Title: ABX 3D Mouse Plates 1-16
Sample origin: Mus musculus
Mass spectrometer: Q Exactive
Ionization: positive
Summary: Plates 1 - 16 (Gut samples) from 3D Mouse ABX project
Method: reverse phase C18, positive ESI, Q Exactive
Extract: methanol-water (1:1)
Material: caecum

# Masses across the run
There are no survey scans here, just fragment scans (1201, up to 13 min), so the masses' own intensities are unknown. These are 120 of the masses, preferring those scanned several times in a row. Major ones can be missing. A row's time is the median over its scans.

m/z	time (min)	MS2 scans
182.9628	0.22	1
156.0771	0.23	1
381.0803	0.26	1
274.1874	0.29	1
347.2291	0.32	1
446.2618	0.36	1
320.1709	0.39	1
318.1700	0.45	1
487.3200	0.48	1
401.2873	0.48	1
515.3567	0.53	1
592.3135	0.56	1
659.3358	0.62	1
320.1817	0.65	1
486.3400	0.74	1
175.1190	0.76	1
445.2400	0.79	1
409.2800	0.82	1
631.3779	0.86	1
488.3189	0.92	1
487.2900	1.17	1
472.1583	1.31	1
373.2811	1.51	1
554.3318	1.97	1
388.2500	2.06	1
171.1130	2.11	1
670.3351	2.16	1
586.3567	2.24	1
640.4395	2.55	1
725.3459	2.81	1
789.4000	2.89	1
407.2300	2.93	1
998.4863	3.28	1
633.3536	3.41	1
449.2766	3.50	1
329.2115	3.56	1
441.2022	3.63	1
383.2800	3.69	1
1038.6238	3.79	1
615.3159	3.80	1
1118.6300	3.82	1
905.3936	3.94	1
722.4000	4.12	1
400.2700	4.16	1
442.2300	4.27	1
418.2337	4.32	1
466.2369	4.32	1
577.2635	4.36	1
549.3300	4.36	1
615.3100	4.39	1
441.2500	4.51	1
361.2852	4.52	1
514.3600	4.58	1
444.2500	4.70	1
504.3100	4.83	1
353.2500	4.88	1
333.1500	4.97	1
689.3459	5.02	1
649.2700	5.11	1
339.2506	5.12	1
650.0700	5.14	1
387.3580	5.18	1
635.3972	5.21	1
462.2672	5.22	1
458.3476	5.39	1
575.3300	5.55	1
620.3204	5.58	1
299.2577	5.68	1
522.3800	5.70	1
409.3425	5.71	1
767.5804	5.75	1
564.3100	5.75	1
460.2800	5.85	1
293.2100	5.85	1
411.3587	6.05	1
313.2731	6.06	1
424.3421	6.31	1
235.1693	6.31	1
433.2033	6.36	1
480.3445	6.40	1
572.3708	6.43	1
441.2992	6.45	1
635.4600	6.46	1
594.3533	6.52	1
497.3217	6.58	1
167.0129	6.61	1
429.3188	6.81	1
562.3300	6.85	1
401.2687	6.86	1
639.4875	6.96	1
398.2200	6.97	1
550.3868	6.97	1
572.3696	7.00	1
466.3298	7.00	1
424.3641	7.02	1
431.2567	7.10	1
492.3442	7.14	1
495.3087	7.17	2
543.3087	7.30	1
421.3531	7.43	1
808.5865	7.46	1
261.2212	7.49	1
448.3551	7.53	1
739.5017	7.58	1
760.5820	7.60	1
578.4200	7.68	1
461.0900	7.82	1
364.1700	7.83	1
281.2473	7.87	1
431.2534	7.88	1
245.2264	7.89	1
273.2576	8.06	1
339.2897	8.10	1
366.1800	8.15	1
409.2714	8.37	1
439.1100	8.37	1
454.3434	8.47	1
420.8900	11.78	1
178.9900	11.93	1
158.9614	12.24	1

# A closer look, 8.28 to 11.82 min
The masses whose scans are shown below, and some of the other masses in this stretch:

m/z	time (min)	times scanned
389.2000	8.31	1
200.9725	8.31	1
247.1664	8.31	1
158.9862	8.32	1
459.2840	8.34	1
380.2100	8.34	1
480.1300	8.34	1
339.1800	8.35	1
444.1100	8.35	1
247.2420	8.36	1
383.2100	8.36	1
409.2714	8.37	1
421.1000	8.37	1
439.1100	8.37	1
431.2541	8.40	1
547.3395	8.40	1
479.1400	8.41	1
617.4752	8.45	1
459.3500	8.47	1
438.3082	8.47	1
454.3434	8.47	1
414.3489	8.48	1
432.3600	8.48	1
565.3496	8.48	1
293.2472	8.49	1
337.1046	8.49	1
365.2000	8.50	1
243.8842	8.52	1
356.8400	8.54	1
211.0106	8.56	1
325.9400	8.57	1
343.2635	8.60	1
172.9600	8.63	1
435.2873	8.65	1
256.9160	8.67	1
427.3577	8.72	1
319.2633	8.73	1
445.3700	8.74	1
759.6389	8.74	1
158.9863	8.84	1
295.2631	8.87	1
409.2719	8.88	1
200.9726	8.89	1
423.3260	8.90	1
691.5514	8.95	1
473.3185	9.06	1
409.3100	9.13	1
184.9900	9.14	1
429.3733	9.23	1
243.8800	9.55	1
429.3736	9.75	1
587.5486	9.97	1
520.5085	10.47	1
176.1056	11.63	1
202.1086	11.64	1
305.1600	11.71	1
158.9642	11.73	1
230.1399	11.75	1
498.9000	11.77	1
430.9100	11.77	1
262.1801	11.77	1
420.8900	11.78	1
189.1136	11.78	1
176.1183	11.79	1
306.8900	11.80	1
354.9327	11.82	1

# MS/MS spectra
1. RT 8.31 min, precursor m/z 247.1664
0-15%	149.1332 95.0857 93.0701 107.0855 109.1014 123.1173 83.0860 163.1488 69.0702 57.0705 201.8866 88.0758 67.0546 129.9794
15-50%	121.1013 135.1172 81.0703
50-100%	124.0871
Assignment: Ion formula C12H19N6+; adduct and structure open. Estimated probability 0.98.
Peak assignments: 124.0871 C6H10N3+ | 109.1014 C8H13+ | 107.0855 C8H11+ | 95.0857 C7H11+ | 93.0701 C7H9+ | 81.0703 C6H9+

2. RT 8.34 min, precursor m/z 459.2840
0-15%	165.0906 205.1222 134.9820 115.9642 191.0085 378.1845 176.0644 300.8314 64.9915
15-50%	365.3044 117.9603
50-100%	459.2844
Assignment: C22H45NaO6P+; most likely C22H45O6P as [M+Na]+. No structure assigned. Another ion of the same compound would help confirm this. Estimated probability 0.71.
Peak assignments: 459.2844 precursor | 365.3044 C21H42NaO3+ (loss of CH3O3P) | 205.1222 C13H17O2+ | 191.0085 C4H9NaO5P+ | 165.0906 C10H13O2+ | 134.9820 CH5NaO4P+

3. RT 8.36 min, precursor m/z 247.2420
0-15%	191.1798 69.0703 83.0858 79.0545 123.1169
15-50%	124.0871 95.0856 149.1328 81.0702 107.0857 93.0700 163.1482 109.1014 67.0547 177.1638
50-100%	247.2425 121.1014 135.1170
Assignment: Ion formula C18H31+; adduct and structure open. Estimated probability 1.00.
Peak assignments: 247.2425 precursor | 191.1798 C14H23+ (loss of C4H8) | 177.1638 C13H21+ (loss of C5H10) | 163.1482 C12H19+ (loss of C6H12) | 149.1328 C11H17+ (loss of C7H14) | 135.1170 C10H15+ | 123.1169 C9H15+ | 121.1014 C9H13+ | 109.1014 C8H13+ | 107.0857 C8H11+ | 95.0856 C7H11+ | 93.0700 C7H9+ | 83.0858 C6H11+ | 81.0702 C6H9+ | 79.0545 C6H7+ | 69.0703 C5H9+ | 67.0547 C5H7+

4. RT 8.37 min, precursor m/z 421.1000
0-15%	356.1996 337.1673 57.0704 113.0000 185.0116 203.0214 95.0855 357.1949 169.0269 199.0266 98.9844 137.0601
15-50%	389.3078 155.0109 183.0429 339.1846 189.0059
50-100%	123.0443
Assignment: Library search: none. No confident formula. Low-mass fragments fit 123.0443 C7H7O2+, 57.0704 C4H9+.

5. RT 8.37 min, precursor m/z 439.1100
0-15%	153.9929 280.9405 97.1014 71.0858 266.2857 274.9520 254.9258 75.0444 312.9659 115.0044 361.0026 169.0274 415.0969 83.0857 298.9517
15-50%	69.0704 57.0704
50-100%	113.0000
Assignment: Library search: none. No confident formula. Low-mass fragments fit 97.1014 C7H13+, 83.0857 C6H11+, 75.0444 C3H7O2+, 71.0858 C5H11+, 69.0704 C5H9+, 57.0704 C4H9+.

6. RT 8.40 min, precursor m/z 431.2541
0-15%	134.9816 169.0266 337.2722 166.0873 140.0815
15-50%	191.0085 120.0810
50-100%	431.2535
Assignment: Ion formula probably C24H35N2O5+. This scan alone may not settle the call. Estimated probability 0.83.
Peak assignments: 431.2535 precursor | 166.0873 C9H12NO2+ | 120.0810 C8H10N+

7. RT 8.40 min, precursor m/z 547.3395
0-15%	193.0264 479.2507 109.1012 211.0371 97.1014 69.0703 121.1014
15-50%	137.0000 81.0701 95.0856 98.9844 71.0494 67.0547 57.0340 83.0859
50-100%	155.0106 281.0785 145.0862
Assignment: C28H52O8P+; most likely C28H51O8P as [M+H]+. No structure assigned. Estimated probability 0.84.
Peak assignments: 281.0785 C10H18O7P+ | 211.0371 C6H12O6P+ | 193.0264 C6H10O5P+ | 155.0106 C3H8O5P+ | 145.0862 C7H13O3+ | 137.0000 C3H6O4P+ | 121.1014 C9H13+ | 109.1012 C8H13+ | 98.9844 H4O4P+ | 97.1014 C7H13+ | 95.0856 C7H11+ | 83.0859 C6H11+ | 81.0701 C6H9+ | 71.0494 C4H7O+ | 69.0703 C5H9+ | 67.0547 C5H7+ | 57.0340 C3H5O+

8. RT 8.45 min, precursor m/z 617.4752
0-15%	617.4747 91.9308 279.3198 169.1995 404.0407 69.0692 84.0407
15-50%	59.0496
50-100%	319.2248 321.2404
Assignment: C36H66NaO6+; most likely C36H66O6 as [M+Na]+. No structure assigned. Estimated probability 0.73.
Peak assignments: 617.4747 precursor | 321.2404 C18H34NaO3+ | 319.2248 C18H32NaO3+ | 69.0692 C5H9+ | 59.0496 C3H7O+

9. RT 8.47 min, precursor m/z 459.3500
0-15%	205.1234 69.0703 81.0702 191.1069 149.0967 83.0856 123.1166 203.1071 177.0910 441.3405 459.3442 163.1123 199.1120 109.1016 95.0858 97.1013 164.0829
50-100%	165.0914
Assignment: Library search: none. Tentative formulas, best first: C26H51O4S+, score 0.61. Top candidate: [M+H]+ of C26H50O4S. Under C26H51O4S+: assigned product ions: 205.1234 C13H17O2+, 191.1069 C12H15O2+, 165.0914 C10H13O2+, 149.0967 C10H13O+, 123.1166 C9H15+, 83.0856 C6H11+, 81.0702 C6H9+, 69.0703 C5H9+.

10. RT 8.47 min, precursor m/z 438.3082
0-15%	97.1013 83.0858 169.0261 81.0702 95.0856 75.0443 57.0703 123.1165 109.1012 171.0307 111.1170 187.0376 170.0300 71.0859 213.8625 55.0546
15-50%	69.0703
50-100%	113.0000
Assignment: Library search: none. No confident formula. Low-mass fragments fit 97.1013 C7H13+, 95.0856 C7H11+, 83.0858 C6H11+, 81.0702 C6H9+, 75.0443 C3H7O2+, 69.0703 C5H9+, 57.0703 C4H9+.

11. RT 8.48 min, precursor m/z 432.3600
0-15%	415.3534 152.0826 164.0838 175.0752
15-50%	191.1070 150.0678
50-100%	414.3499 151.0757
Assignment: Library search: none. Tentative formulas, best first: C26H46N3O2+, score 0.55. Top candidate: [M+H]+ of C26H45N3O2. Under C26H46N3O2+: assigned product ions: 414.3499 C26H44N3O+, 191.1070 C12H15O2+, 152.0826 C7H10N3O+, 151.0757 C9H11O2+. Mass differences fit H2O to 414.3499.

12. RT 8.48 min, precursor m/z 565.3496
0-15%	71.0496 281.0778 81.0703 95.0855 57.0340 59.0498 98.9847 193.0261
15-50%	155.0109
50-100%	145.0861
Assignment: Ion formula probably C28H54O9P+.
Peak assignments: 281.0778 C10H18O7P+ | 155.0109 C3H8O5P+ | 145.0861 C7H13O3+ | 81.0703 C6H9+ | 71.0496 C4H7O+

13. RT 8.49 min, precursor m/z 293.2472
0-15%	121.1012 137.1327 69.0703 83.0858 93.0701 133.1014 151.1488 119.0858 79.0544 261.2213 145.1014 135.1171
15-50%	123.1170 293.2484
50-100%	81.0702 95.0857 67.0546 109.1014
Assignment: A weak lead: FA 18:3 methyl ester, C19H32O2, [M+H]+. Estimated probability 0.54.
Peak assignments: 293.2484 precursor | 261.2213 C18H29O+ (loss of CH4O) | 151.1488 C11H19+ | 145.1014 C11H13+ | 137.1327 C10H17+ | 135.1171 C10H15+ | 133.1014 C10H13+ | 123.1170 C9H15+ | 121.1012 C9H13+ | 119.0858 C9H11+ | 109.1014 C8H13+ | 95.0857 C7H11+ | 93.0701 C7H9+ | 83.0858 C6H11+ | 81.0702 C6H9+ | 79.0544 C6H7+ | 69.0703 C5H9+ | 67.0546 C5H7+

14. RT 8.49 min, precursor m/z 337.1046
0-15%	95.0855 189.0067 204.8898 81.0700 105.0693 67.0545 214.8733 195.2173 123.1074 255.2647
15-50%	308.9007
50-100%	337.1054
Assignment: Ion formula probably C18H18NaO5+. This scan alone may not settle the call.

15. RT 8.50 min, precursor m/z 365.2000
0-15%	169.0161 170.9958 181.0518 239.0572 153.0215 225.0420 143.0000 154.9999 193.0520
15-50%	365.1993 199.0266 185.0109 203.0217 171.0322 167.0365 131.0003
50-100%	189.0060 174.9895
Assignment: Reads as metal adduct ion. Estimated probability 0.73.

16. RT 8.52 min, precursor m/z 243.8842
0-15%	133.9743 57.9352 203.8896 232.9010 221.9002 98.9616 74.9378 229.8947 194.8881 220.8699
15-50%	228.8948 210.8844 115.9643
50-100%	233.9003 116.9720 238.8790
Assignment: Reads as inorganic or metal-containing ion. Estimated probability 0.80.

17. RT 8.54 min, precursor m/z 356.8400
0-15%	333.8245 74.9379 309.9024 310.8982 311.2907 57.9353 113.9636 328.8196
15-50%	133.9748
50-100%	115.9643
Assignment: Reads as inorganic or metal-containing ion. Estimated probability 0.80.

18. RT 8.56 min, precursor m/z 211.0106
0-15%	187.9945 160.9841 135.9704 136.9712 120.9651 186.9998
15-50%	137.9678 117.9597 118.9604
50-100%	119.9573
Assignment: Reads as inorganic or metal-containing ion. Estimated probability 0.80.

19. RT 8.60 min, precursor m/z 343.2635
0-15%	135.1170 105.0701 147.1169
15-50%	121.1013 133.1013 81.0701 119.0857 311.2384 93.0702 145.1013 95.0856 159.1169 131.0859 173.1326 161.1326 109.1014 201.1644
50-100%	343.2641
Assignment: Formula only (level 4): ion C23H35O2+; adduct uncertain.
Peak assignments: 343.2641 precursor | 311.2384 C22H31O+ (loss of CH4O) | 201.1644 C15H21+ | 173.1326 C13H17+ | 161.1326 C12H17+ | 159.1169 C12H15+ | 147.1169 C11H15+ | 145.1013 C11H13+ | 135.1170 C10H15+ | 133.1013 C10H13+ | 131.0859 C10H11+ | 121.1013 C9H13+ | 119.0857 C9H11+ | 109.1014 C8H13+ | 105.0701 C8H9+ | 95.0856 C7H11+ | 93.0702 C7H9+ | 81.0701 C6H9+

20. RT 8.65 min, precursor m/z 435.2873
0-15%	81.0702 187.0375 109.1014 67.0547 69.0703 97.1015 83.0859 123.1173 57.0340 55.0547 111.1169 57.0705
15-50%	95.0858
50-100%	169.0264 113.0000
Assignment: C22H44O6P+; most likely C22H43O6P as [M+H]+. No structure assigned. Estimated probability 0.98.
Chance of each structure for C22H43O6P [M+H]+: 0.15 CCCCCCCCC=CCCCCCCC=COCC(O)COP(=O)(O)OC (in silico) | 0.85 other
Peak assignments: 187.0375 C4H12O6P+ | 169.0264 C4H10O5P+ | 123.1173 C9H15+ | 113.0000 CH6O4P+ | 109.1014 C8H13+ | 97.1015 C7H13+ | 95.0858 C7H11+ | 83.0859 C6H11+ | 81.0702 C6H9+ | 69.0703 C5H9+ | 67.0547 C5H7+ | 57.0340 C3H5O+

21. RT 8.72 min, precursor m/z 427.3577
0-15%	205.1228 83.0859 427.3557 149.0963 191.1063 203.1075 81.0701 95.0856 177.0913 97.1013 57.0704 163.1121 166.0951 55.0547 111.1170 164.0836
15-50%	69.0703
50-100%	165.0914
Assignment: Ion formula C29H47O2+; adduct and structure open. Estimated probability 0.99. Class: Prenol lipids.
Peak assignments: 427.3557 precursor | 205.1228 C13H17O2+ | 203.1075 C13H15O2+ | 191.1063 C12H15O2+ | 177.0913 C11H13O2+ | 165.0914 C10H13O2+ | 163.1121 C11H15O+ | 149.0963 C10H13O+ | 97.1013 C7H13+ | 95.0856 C7H11+ | 83.0859 C6H11+ | 81.0701 C6H9+ | 69.0703 C5H9+ | 57.0704 C4H9+

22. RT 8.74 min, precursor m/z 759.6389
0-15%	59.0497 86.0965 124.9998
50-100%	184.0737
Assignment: sphingomyelin; SM 38:1;O2; C43H87N2O6P; [M+H]+. Only the total of carbons and double bonds is known.
Peak assignments: 184.0737 C5H15NO4P+ | 86.0965 C5H12N+ | 59.0497 C3H7O+

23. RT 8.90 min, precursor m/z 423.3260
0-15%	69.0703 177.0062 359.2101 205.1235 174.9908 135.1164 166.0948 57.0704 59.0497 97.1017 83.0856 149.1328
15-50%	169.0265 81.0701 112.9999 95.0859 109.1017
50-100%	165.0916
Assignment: Ion formula C29H43O2+; adduct and structure open. Estimated probability 0.99.
Peak assignments: 205.1235 C13H17O2+ | 165.0916 C10H13O2+ | 149.1328 C11H17+ | 135.1164 C10H15+ | 109.1017 C8H13+ | 97.1017 C7H13+ | 95.0859 C7H11+ | 83.0856 C6H11+ | 81.0701 C6H9+ | 69.0703 C5H9+ | 59.0497 C3H7O+ | 57.0704 C4H9+

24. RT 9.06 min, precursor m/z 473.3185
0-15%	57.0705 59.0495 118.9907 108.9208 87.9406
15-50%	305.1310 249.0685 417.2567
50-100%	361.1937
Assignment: C29H46O3P+; most likely C29H45O3P as [M+H]+. No structure assigned. Estimated probability 0.91. Class: Benzene and substituted derivatives.
Chance of each structure for C29H45O3P [M+H]+: 0.25 CC(C)(C)c1ccc(OP(C)(=O)Oc2ccc(C(C)(C)C)cc2C(C)(C)C)c(C(C)(C)C)c1 | 0.14 bis(2,4-ditert-butylphenyl) methyl phosphite, COP(Oc1ccc(C(C)(C)C)cc1C(C)(C)C)Oc1ccc(C(C)(C)C)cc1C(C)(C)C | 0.11 Cc1cc(C(C)(C)C)c(OP(O)Oc2ccc(C(C)(C)C)cc2C(C)(C)C)c(C(C)(C)C)c1 | 0.50 other
Peak assignments: 417.2567 C25H38O3P+ (loss of C4H8) | 361.1937 C21H30O3P+ | 305.1310 C17H22O3P+ | 249.0685 C13H14O3P+ | 57.0705 C4H9+

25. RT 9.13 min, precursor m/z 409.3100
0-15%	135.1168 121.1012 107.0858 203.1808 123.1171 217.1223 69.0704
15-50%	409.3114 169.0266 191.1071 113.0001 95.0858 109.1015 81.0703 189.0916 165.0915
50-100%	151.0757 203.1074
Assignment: Ion formula C28H41O2+; adduct and structure open. Estimated probability 0.99.
Chance of each structure for C28H42O3 [M+H-H2O]+: 0.11 13'-Hydroxy-gamma-tocotrienol, CC(=CCCC(C)=CCCC(C)=CCCC1(C)CCc2cc(O)c(C)c(C)c2O1)CO | 0.89 other
Peak assignments: 409.3114 precursor | 217.1223 C14H17O2+ | 203.1074 C13H15O2+ | 191.1071 C12H15O2+ | 189.0916 C12H13O2+ | 165.0915 C10H13O2+ | 151.0757 C9H11O2+ | 135.1168 C10H15+ | 123.1171 C9H15+ | 121.1012 C9H13+ | 109.1015 C8H13+ | 107.0858 C8H11+ | 95.0858 C7H11+ | 81.0703 C6H9+ | 69.0704 C5H9+

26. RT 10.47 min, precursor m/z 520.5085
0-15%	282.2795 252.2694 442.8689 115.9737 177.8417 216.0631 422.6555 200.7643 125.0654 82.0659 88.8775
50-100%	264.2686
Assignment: ceramide; Cer 18:1;O2/16:0; C34H67NO3; [M+H-H2O]+. Double-bond positions are not determined.
Peak assignments: 282.2795 C18H36NO+ | 264.2686 C18H34N+ | 252.2694 C17H34N+ | 82.0659 C5H8N+

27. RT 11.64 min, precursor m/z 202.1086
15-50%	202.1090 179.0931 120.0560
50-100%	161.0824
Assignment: Ion formula C10H12N5+; adduct and structure open. Estimated probability 1.00.
Peak assignments: 202.1090 precursor | 161.0824 C8H9N4+ (loss of C2H3N) | 120.0560 C6H6N3+ (loss of C4H6N2)

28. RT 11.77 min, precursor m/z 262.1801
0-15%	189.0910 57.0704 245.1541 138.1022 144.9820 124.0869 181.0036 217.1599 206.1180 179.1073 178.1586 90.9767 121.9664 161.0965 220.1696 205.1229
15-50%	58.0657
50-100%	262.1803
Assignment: Ion formula C16H24NO2+; adduct and structure open. Estimated probability 1.00.
Peak assignments: 262.1803 precursor | 245.1541 C16H21O2+ (loss of NH3) | 217.1599 C15H21O+ (loss of CH3NO) | 206.1180 C12H16NO2+ (loss of C4H8) | 189.0910 C12H13O2+ (loss of C4H11N) | 179.1073 C11H15O2+ (loss of C5H9N) | 178.1586 C12H20N+ (loss of C4H4O2) | 161.0965 C11H13O+ | 58.0657 C3H8N+ | 57.0704 C4H9+

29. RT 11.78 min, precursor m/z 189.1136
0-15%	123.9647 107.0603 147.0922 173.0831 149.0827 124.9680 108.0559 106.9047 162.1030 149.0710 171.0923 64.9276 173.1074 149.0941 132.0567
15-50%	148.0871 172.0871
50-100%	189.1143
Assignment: Ion formula C10H13N4+; adduct and structure open. Estimated probability 1.00.
Peak assignments: 189.1143 precursor | 173.0831 C9H9N4+ (loss of CH4) | 172.0871 C10H10N3+ (loss of NH3) | 162.1030 C9H12N3+ (loss of HCN) | 149.0827 C7H9N4+ (loss of C3H4) | 148.0871 C8H10N3+ (loss of C2H3N) | 147.0922 C9H11N2+ (loss of CH2N2) | 108.0559 C5H6N3+ (loss of C5H7N) | 107.0603 C6H7N2+ (loss of C4H6N2)

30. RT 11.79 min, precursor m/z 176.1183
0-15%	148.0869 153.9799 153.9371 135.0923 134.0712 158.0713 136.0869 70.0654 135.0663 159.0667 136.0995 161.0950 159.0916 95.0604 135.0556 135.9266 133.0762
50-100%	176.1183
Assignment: Ion formula C10H14N3+; adduct and structure open. Estimated probability 0.98.
Peak assignments: 176.1183 precursor | 161.0950 C9H11N3+• | 159.0916 C10H11N2+ (loss of NH3) | 148.0869 C8H10N3+ (loss of C2H4) | 136.0995 C8H12N2+• | 136.0869 C7H10N3+ (loss of C3H4) | 135.0923 C8H11N2+ (loss of C2H3N) | 134.0712 C7H8N3+ (loss of C3H6) | 133.0762 C8H9N2+ (loss of C2H5N) | 95.0604 C5H7N2+ (loss of C5H7N) | 70.0654 C4H8N+

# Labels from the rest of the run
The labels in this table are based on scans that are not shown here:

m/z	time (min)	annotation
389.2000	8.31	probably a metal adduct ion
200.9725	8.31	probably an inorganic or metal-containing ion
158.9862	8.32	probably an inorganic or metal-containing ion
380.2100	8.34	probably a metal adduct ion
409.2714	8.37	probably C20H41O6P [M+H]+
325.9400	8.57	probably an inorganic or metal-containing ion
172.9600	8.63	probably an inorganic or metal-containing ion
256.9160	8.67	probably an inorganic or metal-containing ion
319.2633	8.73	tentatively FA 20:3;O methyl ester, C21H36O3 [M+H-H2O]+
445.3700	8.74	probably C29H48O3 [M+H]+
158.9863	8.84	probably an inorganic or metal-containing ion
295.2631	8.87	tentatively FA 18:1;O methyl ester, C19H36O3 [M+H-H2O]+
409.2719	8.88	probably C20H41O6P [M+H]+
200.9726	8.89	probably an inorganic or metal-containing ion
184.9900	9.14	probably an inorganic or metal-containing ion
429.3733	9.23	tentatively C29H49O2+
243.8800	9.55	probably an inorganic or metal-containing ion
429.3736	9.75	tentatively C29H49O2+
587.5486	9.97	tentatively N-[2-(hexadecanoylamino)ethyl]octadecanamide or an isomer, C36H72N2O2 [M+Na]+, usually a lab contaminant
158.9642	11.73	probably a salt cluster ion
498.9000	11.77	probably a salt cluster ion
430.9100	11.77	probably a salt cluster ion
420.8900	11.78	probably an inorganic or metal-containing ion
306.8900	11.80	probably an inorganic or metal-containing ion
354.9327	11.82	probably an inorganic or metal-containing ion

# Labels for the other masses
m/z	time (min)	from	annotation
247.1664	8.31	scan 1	C12H19N6+
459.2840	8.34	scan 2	probably C22H45O6P [M+Na]+
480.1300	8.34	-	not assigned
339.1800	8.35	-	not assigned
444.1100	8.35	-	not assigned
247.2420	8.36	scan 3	C18H31+
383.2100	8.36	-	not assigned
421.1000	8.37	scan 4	not assigned
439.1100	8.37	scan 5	not assigned
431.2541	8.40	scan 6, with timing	tentatively C24H35N2O5+, though it may just be [M+Na]+ of the molecule that gives 409.2714 (C20H41O6P)
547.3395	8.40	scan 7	probably C28H51O8P [M+H]+
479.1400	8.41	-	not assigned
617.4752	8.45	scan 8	probably C36H66O6 [M+Na]+
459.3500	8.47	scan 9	not assigned
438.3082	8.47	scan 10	not assigned
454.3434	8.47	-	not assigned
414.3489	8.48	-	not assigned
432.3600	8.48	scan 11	not assigned
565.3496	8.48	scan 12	tentatively C28H54O9P+
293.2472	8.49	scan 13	tentatively FA 18:3 methyl ester, C19H32O2 [M+H]+
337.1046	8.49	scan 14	tentatively C18H18NaO5+
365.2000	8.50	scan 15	probably a metal adduct ion
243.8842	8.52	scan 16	probably an inorganic or metal-containing ion
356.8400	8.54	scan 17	probably an inorganic or metal-containing ion
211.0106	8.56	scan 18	probably an inorganic or metal-containing ion
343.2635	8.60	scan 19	C23H35O2+
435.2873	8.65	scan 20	probably C22H43O6P [M+H]+
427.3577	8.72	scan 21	C29H47O2+
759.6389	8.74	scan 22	SM 38:1;O2, C43H87N2O6P [M+H]+
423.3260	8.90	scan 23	C29H43O2+
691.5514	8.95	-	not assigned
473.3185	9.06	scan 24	probably C29H45O3P [M+H]+
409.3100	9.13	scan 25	C28H41O2+
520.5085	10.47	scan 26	Cer 18:1;O2/16:0, C34H67NO3 [M+H-H2O]+
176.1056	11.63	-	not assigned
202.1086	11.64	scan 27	C10H12N5+
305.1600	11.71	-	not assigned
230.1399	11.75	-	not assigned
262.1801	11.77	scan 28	C16H24NO2+
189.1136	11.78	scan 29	C10H13N4+
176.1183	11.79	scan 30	C10H14N3+